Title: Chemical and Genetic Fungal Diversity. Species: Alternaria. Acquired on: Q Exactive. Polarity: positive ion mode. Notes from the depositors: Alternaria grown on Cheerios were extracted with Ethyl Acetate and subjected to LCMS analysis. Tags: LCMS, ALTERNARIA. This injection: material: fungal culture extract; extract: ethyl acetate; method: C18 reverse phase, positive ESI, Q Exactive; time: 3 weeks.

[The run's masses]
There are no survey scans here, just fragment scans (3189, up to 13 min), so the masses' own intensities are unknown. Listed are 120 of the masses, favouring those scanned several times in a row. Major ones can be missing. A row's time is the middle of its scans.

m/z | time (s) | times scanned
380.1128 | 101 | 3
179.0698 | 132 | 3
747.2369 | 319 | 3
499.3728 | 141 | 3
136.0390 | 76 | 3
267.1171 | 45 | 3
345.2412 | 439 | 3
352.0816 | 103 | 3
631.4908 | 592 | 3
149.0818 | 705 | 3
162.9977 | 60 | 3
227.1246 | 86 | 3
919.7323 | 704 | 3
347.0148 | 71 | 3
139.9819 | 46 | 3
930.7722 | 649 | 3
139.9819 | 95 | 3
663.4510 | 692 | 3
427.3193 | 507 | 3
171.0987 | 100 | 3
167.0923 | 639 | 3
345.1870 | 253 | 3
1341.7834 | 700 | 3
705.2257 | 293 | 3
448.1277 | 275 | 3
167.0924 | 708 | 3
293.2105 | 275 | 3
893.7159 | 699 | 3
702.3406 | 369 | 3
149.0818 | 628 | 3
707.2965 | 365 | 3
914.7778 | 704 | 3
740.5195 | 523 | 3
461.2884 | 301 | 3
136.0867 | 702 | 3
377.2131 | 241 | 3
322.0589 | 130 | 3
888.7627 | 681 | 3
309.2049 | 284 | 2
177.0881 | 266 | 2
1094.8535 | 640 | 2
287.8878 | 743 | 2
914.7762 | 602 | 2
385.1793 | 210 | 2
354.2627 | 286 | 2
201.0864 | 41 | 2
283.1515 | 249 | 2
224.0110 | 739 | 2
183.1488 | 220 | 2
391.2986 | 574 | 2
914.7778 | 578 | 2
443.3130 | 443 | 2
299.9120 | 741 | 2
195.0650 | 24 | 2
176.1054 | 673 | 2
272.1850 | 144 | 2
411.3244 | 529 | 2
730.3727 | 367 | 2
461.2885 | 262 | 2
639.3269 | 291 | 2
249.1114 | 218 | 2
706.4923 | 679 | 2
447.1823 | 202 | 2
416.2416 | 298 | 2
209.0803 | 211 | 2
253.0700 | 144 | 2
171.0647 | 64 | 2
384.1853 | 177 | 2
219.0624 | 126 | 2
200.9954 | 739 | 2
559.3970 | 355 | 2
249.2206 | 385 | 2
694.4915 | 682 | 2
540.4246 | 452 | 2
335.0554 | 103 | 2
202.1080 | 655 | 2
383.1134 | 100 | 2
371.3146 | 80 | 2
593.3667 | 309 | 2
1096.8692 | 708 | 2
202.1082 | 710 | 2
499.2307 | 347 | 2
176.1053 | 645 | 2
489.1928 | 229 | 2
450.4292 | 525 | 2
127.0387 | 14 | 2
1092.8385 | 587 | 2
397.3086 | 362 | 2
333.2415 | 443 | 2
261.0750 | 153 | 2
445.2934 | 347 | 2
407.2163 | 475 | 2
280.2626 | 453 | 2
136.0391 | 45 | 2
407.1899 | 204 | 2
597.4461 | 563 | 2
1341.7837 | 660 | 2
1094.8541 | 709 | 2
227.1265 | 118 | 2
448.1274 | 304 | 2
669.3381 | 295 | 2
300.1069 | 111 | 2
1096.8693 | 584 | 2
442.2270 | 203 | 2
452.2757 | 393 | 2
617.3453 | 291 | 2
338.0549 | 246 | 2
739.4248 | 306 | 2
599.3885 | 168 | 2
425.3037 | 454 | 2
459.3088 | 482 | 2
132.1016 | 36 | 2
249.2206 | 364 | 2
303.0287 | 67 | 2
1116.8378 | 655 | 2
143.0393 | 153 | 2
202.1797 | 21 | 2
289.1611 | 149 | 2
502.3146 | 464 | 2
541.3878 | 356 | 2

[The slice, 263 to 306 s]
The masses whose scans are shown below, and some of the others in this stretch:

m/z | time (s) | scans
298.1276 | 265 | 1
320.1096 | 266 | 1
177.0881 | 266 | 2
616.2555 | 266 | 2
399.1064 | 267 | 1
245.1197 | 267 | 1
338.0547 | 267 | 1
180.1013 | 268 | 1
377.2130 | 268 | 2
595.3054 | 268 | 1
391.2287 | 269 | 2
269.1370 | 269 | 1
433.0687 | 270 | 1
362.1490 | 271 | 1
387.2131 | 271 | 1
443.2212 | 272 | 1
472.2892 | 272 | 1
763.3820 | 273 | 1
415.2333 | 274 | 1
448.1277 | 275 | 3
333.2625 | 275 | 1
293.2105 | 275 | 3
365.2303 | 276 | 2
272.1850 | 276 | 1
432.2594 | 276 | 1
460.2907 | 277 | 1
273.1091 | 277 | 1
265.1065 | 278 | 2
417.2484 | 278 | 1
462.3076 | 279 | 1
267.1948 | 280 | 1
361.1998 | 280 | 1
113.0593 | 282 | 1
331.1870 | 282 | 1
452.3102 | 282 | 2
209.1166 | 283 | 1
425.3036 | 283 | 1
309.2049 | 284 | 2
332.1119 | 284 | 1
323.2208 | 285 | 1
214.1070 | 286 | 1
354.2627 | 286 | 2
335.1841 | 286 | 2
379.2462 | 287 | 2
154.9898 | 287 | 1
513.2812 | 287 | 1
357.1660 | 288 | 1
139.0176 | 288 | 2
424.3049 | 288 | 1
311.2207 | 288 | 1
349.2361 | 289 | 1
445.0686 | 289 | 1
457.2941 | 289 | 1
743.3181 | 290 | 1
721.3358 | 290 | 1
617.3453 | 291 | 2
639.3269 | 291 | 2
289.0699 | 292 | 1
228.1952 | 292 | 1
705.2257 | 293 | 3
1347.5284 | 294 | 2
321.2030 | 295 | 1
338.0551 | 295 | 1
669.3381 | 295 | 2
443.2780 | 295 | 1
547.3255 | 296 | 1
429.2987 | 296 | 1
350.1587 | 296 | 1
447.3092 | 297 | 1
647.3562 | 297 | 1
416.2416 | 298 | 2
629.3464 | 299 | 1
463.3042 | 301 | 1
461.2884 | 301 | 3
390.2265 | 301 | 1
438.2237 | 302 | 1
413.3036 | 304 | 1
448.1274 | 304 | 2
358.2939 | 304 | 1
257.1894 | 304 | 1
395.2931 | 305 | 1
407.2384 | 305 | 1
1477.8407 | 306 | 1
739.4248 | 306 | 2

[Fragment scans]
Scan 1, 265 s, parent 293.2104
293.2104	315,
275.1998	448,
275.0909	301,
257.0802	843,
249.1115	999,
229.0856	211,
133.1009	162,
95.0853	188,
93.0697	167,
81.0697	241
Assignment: Composition C18H29O3+; not identified further.
Fragment ions:
  m/z 81.0697 C6H9+
  m/z 93.0697 C7H9+
  m/z 95.0853 C7H11+ (loss of C11H18O3)
  m/z 133.1009 C10H13+ (loss of C8H16O3)
  m/z 275.1998 C18H27O2+ (loss of H2O)
  m/z 293.2104 C18H29O3+ (precursor)

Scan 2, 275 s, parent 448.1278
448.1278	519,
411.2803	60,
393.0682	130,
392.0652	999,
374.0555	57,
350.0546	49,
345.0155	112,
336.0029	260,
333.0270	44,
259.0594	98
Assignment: Reads as metal adduct ion.

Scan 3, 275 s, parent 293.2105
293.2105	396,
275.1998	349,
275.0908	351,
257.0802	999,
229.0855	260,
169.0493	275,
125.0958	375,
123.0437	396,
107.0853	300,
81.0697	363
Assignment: Composition C18H29O3+; not identified further.
Fragment ions:
  m/z 81.0697 C6H9+
  m/z 107.0853 C8H11+ (loss of C10H18O3)
  m/z 123.0437 C7H7O2+ (loss of C11H22O)
  m/z 125.0958 C8H13O+ (loss of C10H16O2)
  m/z 275.1998 C18H27O2+ (loss of H2O)
  m/z 293.2105 C18H29O3+ (precursor)

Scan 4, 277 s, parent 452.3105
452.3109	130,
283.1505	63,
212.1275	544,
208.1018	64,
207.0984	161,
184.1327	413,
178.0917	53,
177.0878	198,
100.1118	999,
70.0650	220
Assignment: Likely formula C24H41N3O5 ([M+H]+, ion C24H42N3O5+).
Fragment ions:
  m/z 70.0650 C4H8N+
  m/z 100.1118 C6H14N+
  m/z 184.1327 C10H18NO2+
  m/z 212.1275 C11H18NO3+
  m/z 452.3109 C24H42N3O5+ (precursor)

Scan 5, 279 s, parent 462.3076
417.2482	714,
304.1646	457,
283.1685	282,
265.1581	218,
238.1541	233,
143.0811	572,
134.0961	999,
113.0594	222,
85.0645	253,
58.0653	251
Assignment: Low-mass fragments fit 143.0811 C6H11N2O2+, 134.0961 C9H12N+, 113.0594 C6H9O2+, 85.0645 C5H9O+, 58.0653 C3H8N+. No formula scored well. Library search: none.

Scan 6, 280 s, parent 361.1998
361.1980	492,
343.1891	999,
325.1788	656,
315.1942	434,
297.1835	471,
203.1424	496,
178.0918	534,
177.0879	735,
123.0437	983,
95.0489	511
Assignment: Likely formula C21H28O5 ([M+H]+, ion C21H29O5+). Likely class: Prenol lipids.
Fragment ions:
  m/z 95.0489 C6H7O+
  m/z 123.0437 C7H7O2+
  m/z 203.1424 C14H19O+ (loss of C7H10O4)
  m/z 297.1835 C20H25O2+ (loss of CH2O2 + H2O)
  m/z 315.1942 C20H27O3+ (loss of CH2O2)
  m/z 325.1788 C21H25O3+ (loss of 2 H2O)
  m/z 343.1891 C21H27O4+ (loss of H2O)
  m/z 361.1980 C21H29O5+ (precursor)

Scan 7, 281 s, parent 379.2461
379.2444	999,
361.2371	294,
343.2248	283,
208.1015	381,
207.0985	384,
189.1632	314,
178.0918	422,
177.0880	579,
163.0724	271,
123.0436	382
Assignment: Neutral losses: 2 H2O to 343.2248. Low-mass fragments fit 123.0436 C7H7O2+. No formula scored well. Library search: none.

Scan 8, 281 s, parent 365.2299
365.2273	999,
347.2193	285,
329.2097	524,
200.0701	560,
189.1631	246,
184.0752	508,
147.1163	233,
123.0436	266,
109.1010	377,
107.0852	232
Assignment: Neutral losses: H2O to 347.2193, 2 H2O to 329.2097. Low-mass fragments fit 147.1163 C11H15+, 123.0436 C7H7O2+, 109.1010 C8H13+, 107.0852 C8H11+. No formula scored well. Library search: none.

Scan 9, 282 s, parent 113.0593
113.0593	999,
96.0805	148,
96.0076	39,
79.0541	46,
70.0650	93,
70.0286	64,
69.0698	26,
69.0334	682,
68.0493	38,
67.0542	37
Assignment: Low-mass fragments fit 79.0541 C6H7+, 70.0286 C3H4NO+, 69.0334 C4H5O+, 68.0493 C4H6N+, 67.0542 C5H7+. No formula scored well. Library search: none.

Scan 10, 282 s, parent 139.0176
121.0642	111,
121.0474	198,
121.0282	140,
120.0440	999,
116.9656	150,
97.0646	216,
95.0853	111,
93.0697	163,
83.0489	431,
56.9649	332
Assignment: Likely calcium adduct ion: CaC4H7N2O+. A better scan would help confirm this.

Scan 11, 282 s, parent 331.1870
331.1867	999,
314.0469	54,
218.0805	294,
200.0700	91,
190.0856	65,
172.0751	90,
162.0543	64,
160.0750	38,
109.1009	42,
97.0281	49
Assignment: Ion formula probably C18H28NaO4+. Another ion of the same compound would help confirm this.

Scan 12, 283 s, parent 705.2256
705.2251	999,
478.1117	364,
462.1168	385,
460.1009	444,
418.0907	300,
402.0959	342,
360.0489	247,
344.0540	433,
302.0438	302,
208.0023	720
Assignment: No formula scored well. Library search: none.

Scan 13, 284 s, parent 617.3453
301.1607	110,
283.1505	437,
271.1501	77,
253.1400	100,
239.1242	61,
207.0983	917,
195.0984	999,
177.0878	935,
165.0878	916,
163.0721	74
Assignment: Ion formula probably C23H45N12O8+.
Chance of each structure for C23H44N12O8 [M+H]+:
  COCN(COC)c1nc(NCNc2nc(N(COC)COC)nc(N(COC)COC)n2)nc(N(COC)COC)n1 (0.21)
  none of these (0.79)
Fragment ions:
  m/z 163.0721 C6H7N6+
  m/z 165.0878 C6H9N6+
  m/z 177.0878 C7H9N6+
  m/z 195.0984 C7H11N6O+
  m/z 207.0983 C8H11N6O+
  m/z 239.1242 C9H15N6O2+
  m/z 253.1400 C10H17N6O2+
  m/z 283.1505 C11H19N6O3+

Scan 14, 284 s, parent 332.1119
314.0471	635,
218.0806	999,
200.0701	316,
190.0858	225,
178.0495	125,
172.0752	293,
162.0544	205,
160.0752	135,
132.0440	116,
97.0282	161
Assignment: Likely formula C17H17NO6 ([M+H]+, ion C17H18NO6+).
Fragment ions:
  m/z 97.0282 C5H5O2+
  m/z 132.0440 C8H6NO+
  m/z 160.0752 C10H10NO+ (loss of C7H8O5)
  m/z 162.0544 C9H8NO2+ (loss of C8H10O4)
  m/z 172.0752 C11H10NO+ (loss of C6H8O5)
  m/z 178.0495 C9H8NO3+ (loss of C8H10O3)
  m/z 190.0858 C11H12NO2+ (loss of C6H6O4)
  m/z 200.0701 C12H10NO2+ (loss of C5H8O4)
  m/z 218.0806 C12H12NO3+ (loss of C5H6O3)

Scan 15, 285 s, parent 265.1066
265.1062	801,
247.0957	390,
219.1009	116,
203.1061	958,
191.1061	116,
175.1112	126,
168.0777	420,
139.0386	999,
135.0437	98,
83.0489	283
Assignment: Composition C14H17O5+; not identified further.
Fragment ions:
  m/z 83.0489 C5H7O+ (loss of C9H10O4)
  m/z 135.0437 C8H7O2+ (loss of C6H10O3)
  m/z 139.0386 C7H7O3+ (loss of C7H10O2)
  m/z 168.0777 C9H12O3+•
  m/z 175.1112 C12H15O+ (loss of C2H2O4)
  m/z 191.1061 C12H15O2+ (loss of C2H2O3)
  m/z 203.1061 C13H15O2+ (loss of CH2O3)
  m/z 219.1009 C13H15O3+ (loss of CH2O2)
  m/z 247.0957 C14H15O4+ (loss of H2O)
  m/z 265.1062 C14H17O5+ (precursor)

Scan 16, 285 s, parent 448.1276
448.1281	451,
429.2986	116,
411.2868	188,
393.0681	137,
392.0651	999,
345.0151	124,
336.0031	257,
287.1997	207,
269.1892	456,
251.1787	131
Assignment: Reads as metal adduct ion.

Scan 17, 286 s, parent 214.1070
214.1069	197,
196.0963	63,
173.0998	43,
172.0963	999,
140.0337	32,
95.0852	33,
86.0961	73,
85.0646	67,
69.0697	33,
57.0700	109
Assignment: Composition C10H16NO4+; not identified further.
Fragment ions:
  m/z 57.0700 C4H9+ (loss of C6H7NO4)
  m/z 85.0646 C5H9O+ (loss of C5H7NO3)
  m/z 86.0961 C5H12N+ (loss of C5H4O4)
  m/z 172.0963 C8H14NO3+ (loss of C2H2O)
  m/z 196.0963 C10H14NO3+ (loss of H2O)
  m/z 214.1069 C10H16NO4+ (precursor)

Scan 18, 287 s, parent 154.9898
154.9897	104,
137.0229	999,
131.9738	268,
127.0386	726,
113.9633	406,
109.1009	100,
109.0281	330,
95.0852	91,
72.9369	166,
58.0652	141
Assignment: Likely iron adduct ion: FeC4H7N2O+. A better scan would help confirm this.

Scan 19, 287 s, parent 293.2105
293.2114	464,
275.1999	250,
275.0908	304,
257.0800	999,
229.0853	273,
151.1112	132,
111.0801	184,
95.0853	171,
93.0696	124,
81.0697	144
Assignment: Composition C18H29O3+; not identified further.
Fragment ions:
  m/z 81.0697 C6H9+
  m/z 93.0696 C7H9+
  m/z 95.0853 C7H11+ (loss of C11H18O3)
  m/z 111.0801 C7H11O+ (loss of C11H18O2)
  m/z 151.1112 C10H15O+ (loss of C8H14O2)
  m/z 275.1999 C18H27O2+ (loss of H2O)
  m/z 293.2114 C18H29O3+ (precursor)

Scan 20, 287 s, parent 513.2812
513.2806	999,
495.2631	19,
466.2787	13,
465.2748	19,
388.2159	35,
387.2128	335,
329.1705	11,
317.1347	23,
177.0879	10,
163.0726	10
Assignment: Likely formula C28H42O7 ([M+Na]+, ion C28H42NaO7+).
Fragment ions:
  m/z 317.1347 C16H22NaO5+ (loss of C12H20O2)
  m/z 387.2128 C21H32NaO5+ (loss of C7H10O2)
  m/z 513.2806 C28H42NaO7+ (precursor)

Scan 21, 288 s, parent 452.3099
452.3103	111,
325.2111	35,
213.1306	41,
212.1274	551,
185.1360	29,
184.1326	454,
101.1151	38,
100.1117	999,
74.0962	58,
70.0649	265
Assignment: Likely formula C24H41N3O5 ([M+H]+, ion C24H42N3O5+). Likely class: Peptidomimetics.
Fragment ions:
  m/z 70.0649 C4H8N+
  m/z 74.0962 C4H12N+
  m/z 100.1117 C6H14N+
  m/z 184.1326 C10H18NO2+
  m/z 212.1274 C11H18NO3+
  m/z 452.3103 C24H42N3O5+ (precursor)

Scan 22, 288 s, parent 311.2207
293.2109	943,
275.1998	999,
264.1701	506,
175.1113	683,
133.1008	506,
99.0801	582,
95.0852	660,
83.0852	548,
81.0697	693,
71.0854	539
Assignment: Composition C18H31O4+; not identified further.
Fragment ions:
  m/z 71.0854 C5H11+
  m/z 81.0697 C6H9+
  m/z 83.0852 C6H11+
  m/z 95.0852 C7H11+
  m/z 99.0801 C6H11O+
  m/z 133.1008 C10H13+ (loss of C8H18O4)
  m/z 275.1998 C18H27O2+ (loss of 2 H2O)
  m/z 293.2109 C18H29O3+ (loss of H2O)

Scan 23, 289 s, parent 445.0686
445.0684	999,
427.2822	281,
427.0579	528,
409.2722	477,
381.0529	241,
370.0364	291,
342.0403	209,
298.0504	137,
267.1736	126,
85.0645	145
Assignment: Ion formula probably C20H17N2O8S+.
Fragment ions:
  m/z 85.0645 C5H9O+
  m/z 342.0403 C14H14O8S+•
  m/z 370.0364 C18H12NO6S+ (loss of C2H5NO2)
  m/z 381.0529 C19H13N2O5S+ (loss of CH2O2 + H2O)
  m/z 427.0579 C20H15N2O7S+ (loss of H2O)
  m/z 445.0684 C20H17N2O8S+ (precursor)

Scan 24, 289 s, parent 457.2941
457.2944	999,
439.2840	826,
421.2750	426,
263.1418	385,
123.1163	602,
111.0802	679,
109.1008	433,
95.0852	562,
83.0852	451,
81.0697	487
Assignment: Ion formula probably C28H41O5+.
Fragment ions:
  m/z 81.0697 C6H9+
  m/z 83.0852 C6H11+
  m/z 95.0852 C7H11+
  m/z 109.1008 C8H13+
  m/z 111.0802 C7H11O+
  m/z 123.1163 C9H15+
  m/z 439.2840 C28H39O4+ (loss of H2O)
  m/z 457.2944 C28H41O5+ (precursor)

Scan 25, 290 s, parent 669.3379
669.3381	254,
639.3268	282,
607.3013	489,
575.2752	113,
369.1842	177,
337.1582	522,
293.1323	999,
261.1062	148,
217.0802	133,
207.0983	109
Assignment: Ion formula probably C24H46N12NaO9+.
Chance of each structure for C24H46N12O9 [M+Na]+:
  COCN(COC)c1nc(NCOCNc2nc(N(COC)COC)nc(N(COC)COC)n2)nc(N(COC)COC)n1 (0.18)
  none of these (0.82)
Fragment ions:
  m/z 217.0802 C7H10N6NaO+
  m/z 261.1062 C9H14N6NaO2+
  m/z 607.3013 C22H40N12NaO7+ (loss of C2H6O2)
  m/z 639.3268 C23H44N12NaO8+ (loss of CH2O)
  m/z 669.3381 C24H46N12NaO9+ (precursor)

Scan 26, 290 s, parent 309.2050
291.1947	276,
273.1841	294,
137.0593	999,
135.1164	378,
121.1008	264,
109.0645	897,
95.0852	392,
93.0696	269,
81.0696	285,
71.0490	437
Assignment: Composition C18H29O4+; not identified further.
Fragment ions:
  m/z 71.0490 C4H7O+
  m/z 81.0696 C6H9+
  m/z 93.0696 C7H9+
  m/z 95.0852 C7H11+
  m/z 109.0645 C7H9O+
  m/z 121.1008 C9H13+ (loss of C9H16O4)
  m/z 135.1164 C10H15+ (loss of C8H14O4)
  m/z 137.0593 C8H9O2+ (loss of C10H20O2)
  m/z 273.1841 C18H25O2+ (loss of 2 H2O)
  m/z 291.1947 C18H27O3+ (loss of H2O)

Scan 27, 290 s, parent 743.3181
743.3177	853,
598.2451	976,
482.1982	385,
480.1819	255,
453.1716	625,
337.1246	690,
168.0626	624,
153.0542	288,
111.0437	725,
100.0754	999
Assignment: Low-mass fragments fit 153.0542 C8H9O3+, 111.0437 C6H7O2+, 100.0754 C5H10NO+. No formula scored well. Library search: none.

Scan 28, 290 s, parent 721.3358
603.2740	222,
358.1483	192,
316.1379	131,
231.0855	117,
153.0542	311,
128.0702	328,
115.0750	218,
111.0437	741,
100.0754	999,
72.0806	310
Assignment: Low-mass fragments fit 153.0542 C8H9O3+, 128.0702 C6H10NO2+, 115.0750 C6H11O2+, 111.0437 C6H7O2+, 100.0754 C5H10NO+, 72.0806 C4H10N+. Candidate ion formulas, none certain: C32H53N2O16+ 0.16. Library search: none.

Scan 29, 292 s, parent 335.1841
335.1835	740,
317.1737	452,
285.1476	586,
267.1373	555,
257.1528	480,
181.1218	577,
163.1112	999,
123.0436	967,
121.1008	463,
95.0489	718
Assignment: Composition C19H27O5+; not identified further.
Fragment ions:
  m/z 95.0489 C6H7O+
  m/z 121.1008 C9H13+
  m/z 123.0436 C7H7O2+
  m/z 163.1112 C11H15O+ (loss of C8H12O4)
  m/z 181.1218 C11H17O2+ (loss of C8H10O3)
  m/z 257.1528 C17H21O2+ (loss of C2H6O3)
  m/z 267.1373 C18H19O2+
  m/z 285.1476 C18H21O3+
  m/z 317.1737 C19H25O4+ (loss of H2O)
  m/z 335.1835 C19H27O5+ (precursor)

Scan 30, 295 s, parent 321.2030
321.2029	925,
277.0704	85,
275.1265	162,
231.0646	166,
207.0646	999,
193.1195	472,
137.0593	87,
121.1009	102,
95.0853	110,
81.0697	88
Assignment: Low-mass fragments fit 121.1009 C9H13+, 95.0853 C7H11+, 81.0697 C6H9+. No formula scored well. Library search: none.

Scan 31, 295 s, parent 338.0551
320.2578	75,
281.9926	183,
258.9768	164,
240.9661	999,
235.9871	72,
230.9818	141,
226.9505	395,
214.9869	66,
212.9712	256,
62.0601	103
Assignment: Reads as inorganic or metal-containing ion. A better scan would help confirm this.

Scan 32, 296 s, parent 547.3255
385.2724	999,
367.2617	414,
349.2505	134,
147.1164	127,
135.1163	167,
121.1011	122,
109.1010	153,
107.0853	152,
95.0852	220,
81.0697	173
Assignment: Likely formula C31H46O8 ([M+H]+, ion C31H47O8+).
Fragment ions:
  m/z 81.0697 C6H9+
  m/z 95.0852 C7H11+
  m/z 107.0853 C8H11+
  m/z 109.1010 C8H13+
  m/z 121.1011 C9H13+
  m/z 135.1163 C10H15+
  m/z 147.1164 C11H15+
  m/z 349.2505 C25H33O+ (loss of C6H14O7)
  m/z 367.2617 C25H35O2+ (loss of C6H12O6)
  m/z 385.2724 C25H37O3+ (loss of C6H10O5)

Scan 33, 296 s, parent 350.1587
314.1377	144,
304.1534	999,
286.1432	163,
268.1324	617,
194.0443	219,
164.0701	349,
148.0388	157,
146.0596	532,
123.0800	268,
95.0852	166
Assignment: Likely formula C18H23NO6 ([M+H]+, ion C18H24NO6+).
Fragment ions:
  m/z 95.0852 C7H11+
  m/z 123.0800 C8H11O+
  m/z 146.0596 C9H8NO+
  m/z 148.0388 C8H6NO2+
  m/z 164.0701 C9H10NO2+ (loss of C9H14O4)
  m/z 194.0443 C9H8NO4+ (loss of C9H16O2)
  m/z 268.1324 C17H18NO2+
  m/z 286.1432 C17H20NO3+ (loss of CH2O2 + H2O)
  m/z 304.1534 C17H22NO4+ (loss of CH2O2)
  m/z 314.1377 C18H20NO4+ (loss of 2 H2O)

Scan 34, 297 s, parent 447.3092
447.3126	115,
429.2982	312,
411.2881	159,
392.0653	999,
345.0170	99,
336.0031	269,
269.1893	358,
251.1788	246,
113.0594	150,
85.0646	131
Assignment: Composition C27H43O5+; not identified further. Some main peaks are unassigned, so the spectrum may be mixed.

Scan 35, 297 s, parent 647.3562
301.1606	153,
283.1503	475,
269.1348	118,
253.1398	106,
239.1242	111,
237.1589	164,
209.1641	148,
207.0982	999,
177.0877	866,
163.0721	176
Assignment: Ion formula probably C24H47N12O9+.
Chance of each structure for C24H46N12O9 [M+H]+:
  COCN(COC)c1nc(NCOCNc2nc(N(COC)COC)nc(N(COC)COC)n2)nc(N(COC)COC)n1 (0.33)
  none of these (0.67)
Fragment ions:
  m/z 163.0721 C6H7N6+
  m/z 177.0877 C7H9N6+
  m/z 207.0982 C8H11N6O+
  m/z 209.1641 C12H21N2O+
  m/z 237.1589 C13H21N2O2+
  m/z 239.1242 C9H15N6O2+
  m/z 253.1398 C10H17N6O2+
  m/z 269.1348 C10H17N6O3+

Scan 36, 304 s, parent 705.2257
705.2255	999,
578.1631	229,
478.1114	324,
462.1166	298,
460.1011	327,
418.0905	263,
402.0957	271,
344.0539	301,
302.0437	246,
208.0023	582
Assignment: No formula scored well. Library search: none.

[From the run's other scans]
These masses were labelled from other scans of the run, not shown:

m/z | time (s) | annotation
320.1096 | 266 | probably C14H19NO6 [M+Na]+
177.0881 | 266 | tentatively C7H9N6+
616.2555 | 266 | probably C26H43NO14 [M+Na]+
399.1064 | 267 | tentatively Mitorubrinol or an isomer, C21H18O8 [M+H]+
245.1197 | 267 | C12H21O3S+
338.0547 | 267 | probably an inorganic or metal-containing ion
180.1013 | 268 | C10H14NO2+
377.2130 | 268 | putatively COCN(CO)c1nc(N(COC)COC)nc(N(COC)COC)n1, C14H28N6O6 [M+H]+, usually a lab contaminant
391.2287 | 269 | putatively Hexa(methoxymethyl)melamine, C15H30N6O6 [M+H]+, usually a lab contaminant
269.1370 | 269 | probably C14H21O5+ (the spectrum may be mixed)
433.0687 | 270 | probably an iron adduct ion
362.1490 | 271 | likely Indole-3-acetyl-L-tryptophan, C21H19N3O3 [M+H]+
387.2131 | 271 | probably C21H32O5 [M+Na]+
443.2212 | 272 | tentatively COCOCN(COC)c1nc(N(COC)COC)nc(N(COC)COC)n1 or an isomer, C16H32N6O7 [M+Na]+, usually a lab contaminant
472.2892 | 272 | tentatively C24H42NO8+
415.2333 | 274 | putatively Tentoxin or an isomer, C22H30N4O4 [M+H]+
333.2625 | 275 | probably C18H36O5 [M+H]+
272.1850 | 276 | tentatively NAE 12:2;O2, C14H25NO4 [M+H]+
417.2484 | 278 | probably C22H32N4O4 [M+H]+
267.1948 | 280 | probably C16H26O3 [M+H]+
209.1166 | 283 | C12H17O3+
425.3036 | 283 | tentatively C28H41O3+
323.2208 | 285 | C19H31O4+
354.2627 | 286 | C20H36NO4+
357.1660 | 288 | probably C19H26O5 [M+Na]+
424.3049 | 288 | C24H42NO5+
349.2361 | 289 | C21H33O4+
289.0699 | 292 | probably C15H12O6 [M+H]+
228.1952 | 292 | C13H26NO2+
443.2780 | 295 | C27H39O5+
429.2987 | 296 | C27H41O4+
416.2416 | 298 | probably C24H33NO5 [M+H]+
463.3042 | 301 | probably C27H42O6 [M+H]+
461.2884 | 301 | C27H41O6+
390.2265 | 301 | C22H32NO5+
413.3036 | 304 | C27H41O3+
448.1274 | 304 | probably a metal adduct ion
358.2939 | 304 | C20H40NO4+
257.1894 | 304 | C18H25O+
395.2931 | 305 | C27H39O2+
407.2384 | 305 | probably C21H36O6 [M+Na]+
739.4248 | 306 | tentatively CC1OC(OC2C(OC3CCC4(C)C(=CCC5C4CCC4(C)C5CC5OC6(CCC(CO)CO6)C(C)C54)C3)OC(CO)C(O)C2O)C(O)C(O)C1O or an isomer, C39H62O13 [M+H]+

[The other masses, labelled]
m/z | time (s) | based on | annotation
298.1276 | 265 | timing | probably [M+H]+ of the molecule that gives 320.1096 (C14H19NO6)
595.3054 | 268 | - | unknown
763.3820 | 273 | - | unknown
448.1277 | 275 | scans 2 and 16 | probably a metal adduct ion
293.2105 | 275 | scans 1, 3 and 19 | C18H29O3+
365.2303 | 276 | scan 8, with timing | probably [M+H]+ of the molecule that gives 387.2131 (C21H32O5)
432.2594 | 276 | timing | probably [M+NH4]+ of the molecule that gives 415.2333 (putatively Tentoxin or an isomer)
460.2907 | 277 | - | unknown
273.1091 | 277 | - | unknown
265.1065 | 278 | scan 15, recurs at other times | C14H17O5+ (perhaps background, or a peak's tail)
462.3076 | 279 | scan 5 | unknown
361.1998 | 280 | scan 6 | probably C21H28O5 [M+H]+
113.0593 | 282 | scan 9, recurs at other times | unknown (perhaps background, or a peak's tail)
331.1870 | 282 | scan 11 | tentatively C18H28NaO4+
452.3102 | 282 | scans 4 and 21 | probably C24H41N3O5 [M+H]+
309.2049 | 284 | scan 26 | C18H29O4+
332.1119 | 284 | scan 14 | probably C17H17NO6 [M+H]+
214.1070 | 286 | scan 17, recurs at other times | C10H16NO4+ (perhaps background, or a peak's tail)
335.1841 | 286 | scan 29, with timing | probably [M+H]+ of the molecule that gives 357.1660 (C19H26O5)
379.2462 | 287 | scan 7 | unknown
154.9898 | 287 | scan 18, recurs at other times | probably an iron adduct ion (perhaps background, or a peak's tail)
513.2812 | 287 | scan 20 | probably C28H42O7 [M+Na]+
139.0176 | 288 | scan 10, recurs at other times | probably a calcium adduct ion (perhaps background, or a peak's tail)
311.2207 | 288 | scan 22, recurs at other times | C18H31O4+ (perhaps background, or a peak's tail)
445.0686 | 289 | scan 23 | tentatively C20H17N2O8S+
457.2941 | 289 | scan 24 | tentatively C28H41O5+
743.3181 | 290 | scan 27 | unknown
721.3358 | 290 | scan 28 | unknown
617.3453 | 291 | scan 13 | tentatively C23H45N12O8+
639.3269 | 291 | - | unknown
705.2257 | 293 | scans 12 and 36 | unknown
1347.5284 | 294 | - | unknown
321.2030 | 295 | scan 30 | unknown
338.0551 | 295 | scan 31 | probably an inorganic or metal-containing ion
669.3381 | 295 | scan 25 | tentatively C24H46N12NaO9+
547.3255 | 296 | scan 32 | probably C31H46O8 [M+H]+
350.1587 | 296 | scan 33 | probably C18H23NO6 [M+H]+
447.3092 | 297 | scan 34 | probably C27H43O5+ (the spectrum may be mixed)
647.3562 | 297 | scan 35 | tentatively C24H47N12O9+
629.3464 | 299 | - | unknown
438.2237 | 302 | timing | probably [M+Na]+ of the molecule that gives 416.2416 (C24H33NO5)
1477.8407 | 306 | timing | probably [2M+H]+ of the molecule that gives 739.4248 (C39H62O13)

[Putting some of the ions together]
- At 266 s, 2 masses probably come from one molecule, C14H19NO6: 320.1096 [M+Na]+ and 298.1276 [M+H]+.
- At 271 s, 2 masses probably come from one molecule, C21H32O5: 387.2131 [M+Na]+ and 365.2303 [M+H]+.
- At 274 s, 2 masses probably come from one molecule, putatively Tentoxin or an isomer (C22H30N4O4): 415.2333 [M+H]+ and 432.2594 [M+NH4]+.
- At 288 s, 2 masses probably come from one molecule, C19H26O5: 357.1660 [M+Na]+ and 335.1841 [M+H]+.
- At 298 s, 2 masses probably come from one molecule, C24H33NO5: 416.2416 [M+H]+ and 438.2237 [M+Na]+.
- At 306 s, 2 masses probably come from one molecule, tentatively CC1OC(OC2C(OC3CCC4(C)C(=CCC5C4CCC4(C)C5CC5OC6(CCC(CO)CO6)C(C)C54)C3)OC(CO)C(O)C2O)C(O)C(O)C1O or an isomer (C39H62O13): 739.4248 [M+H]+ and 1477.8407 [2M+H]+.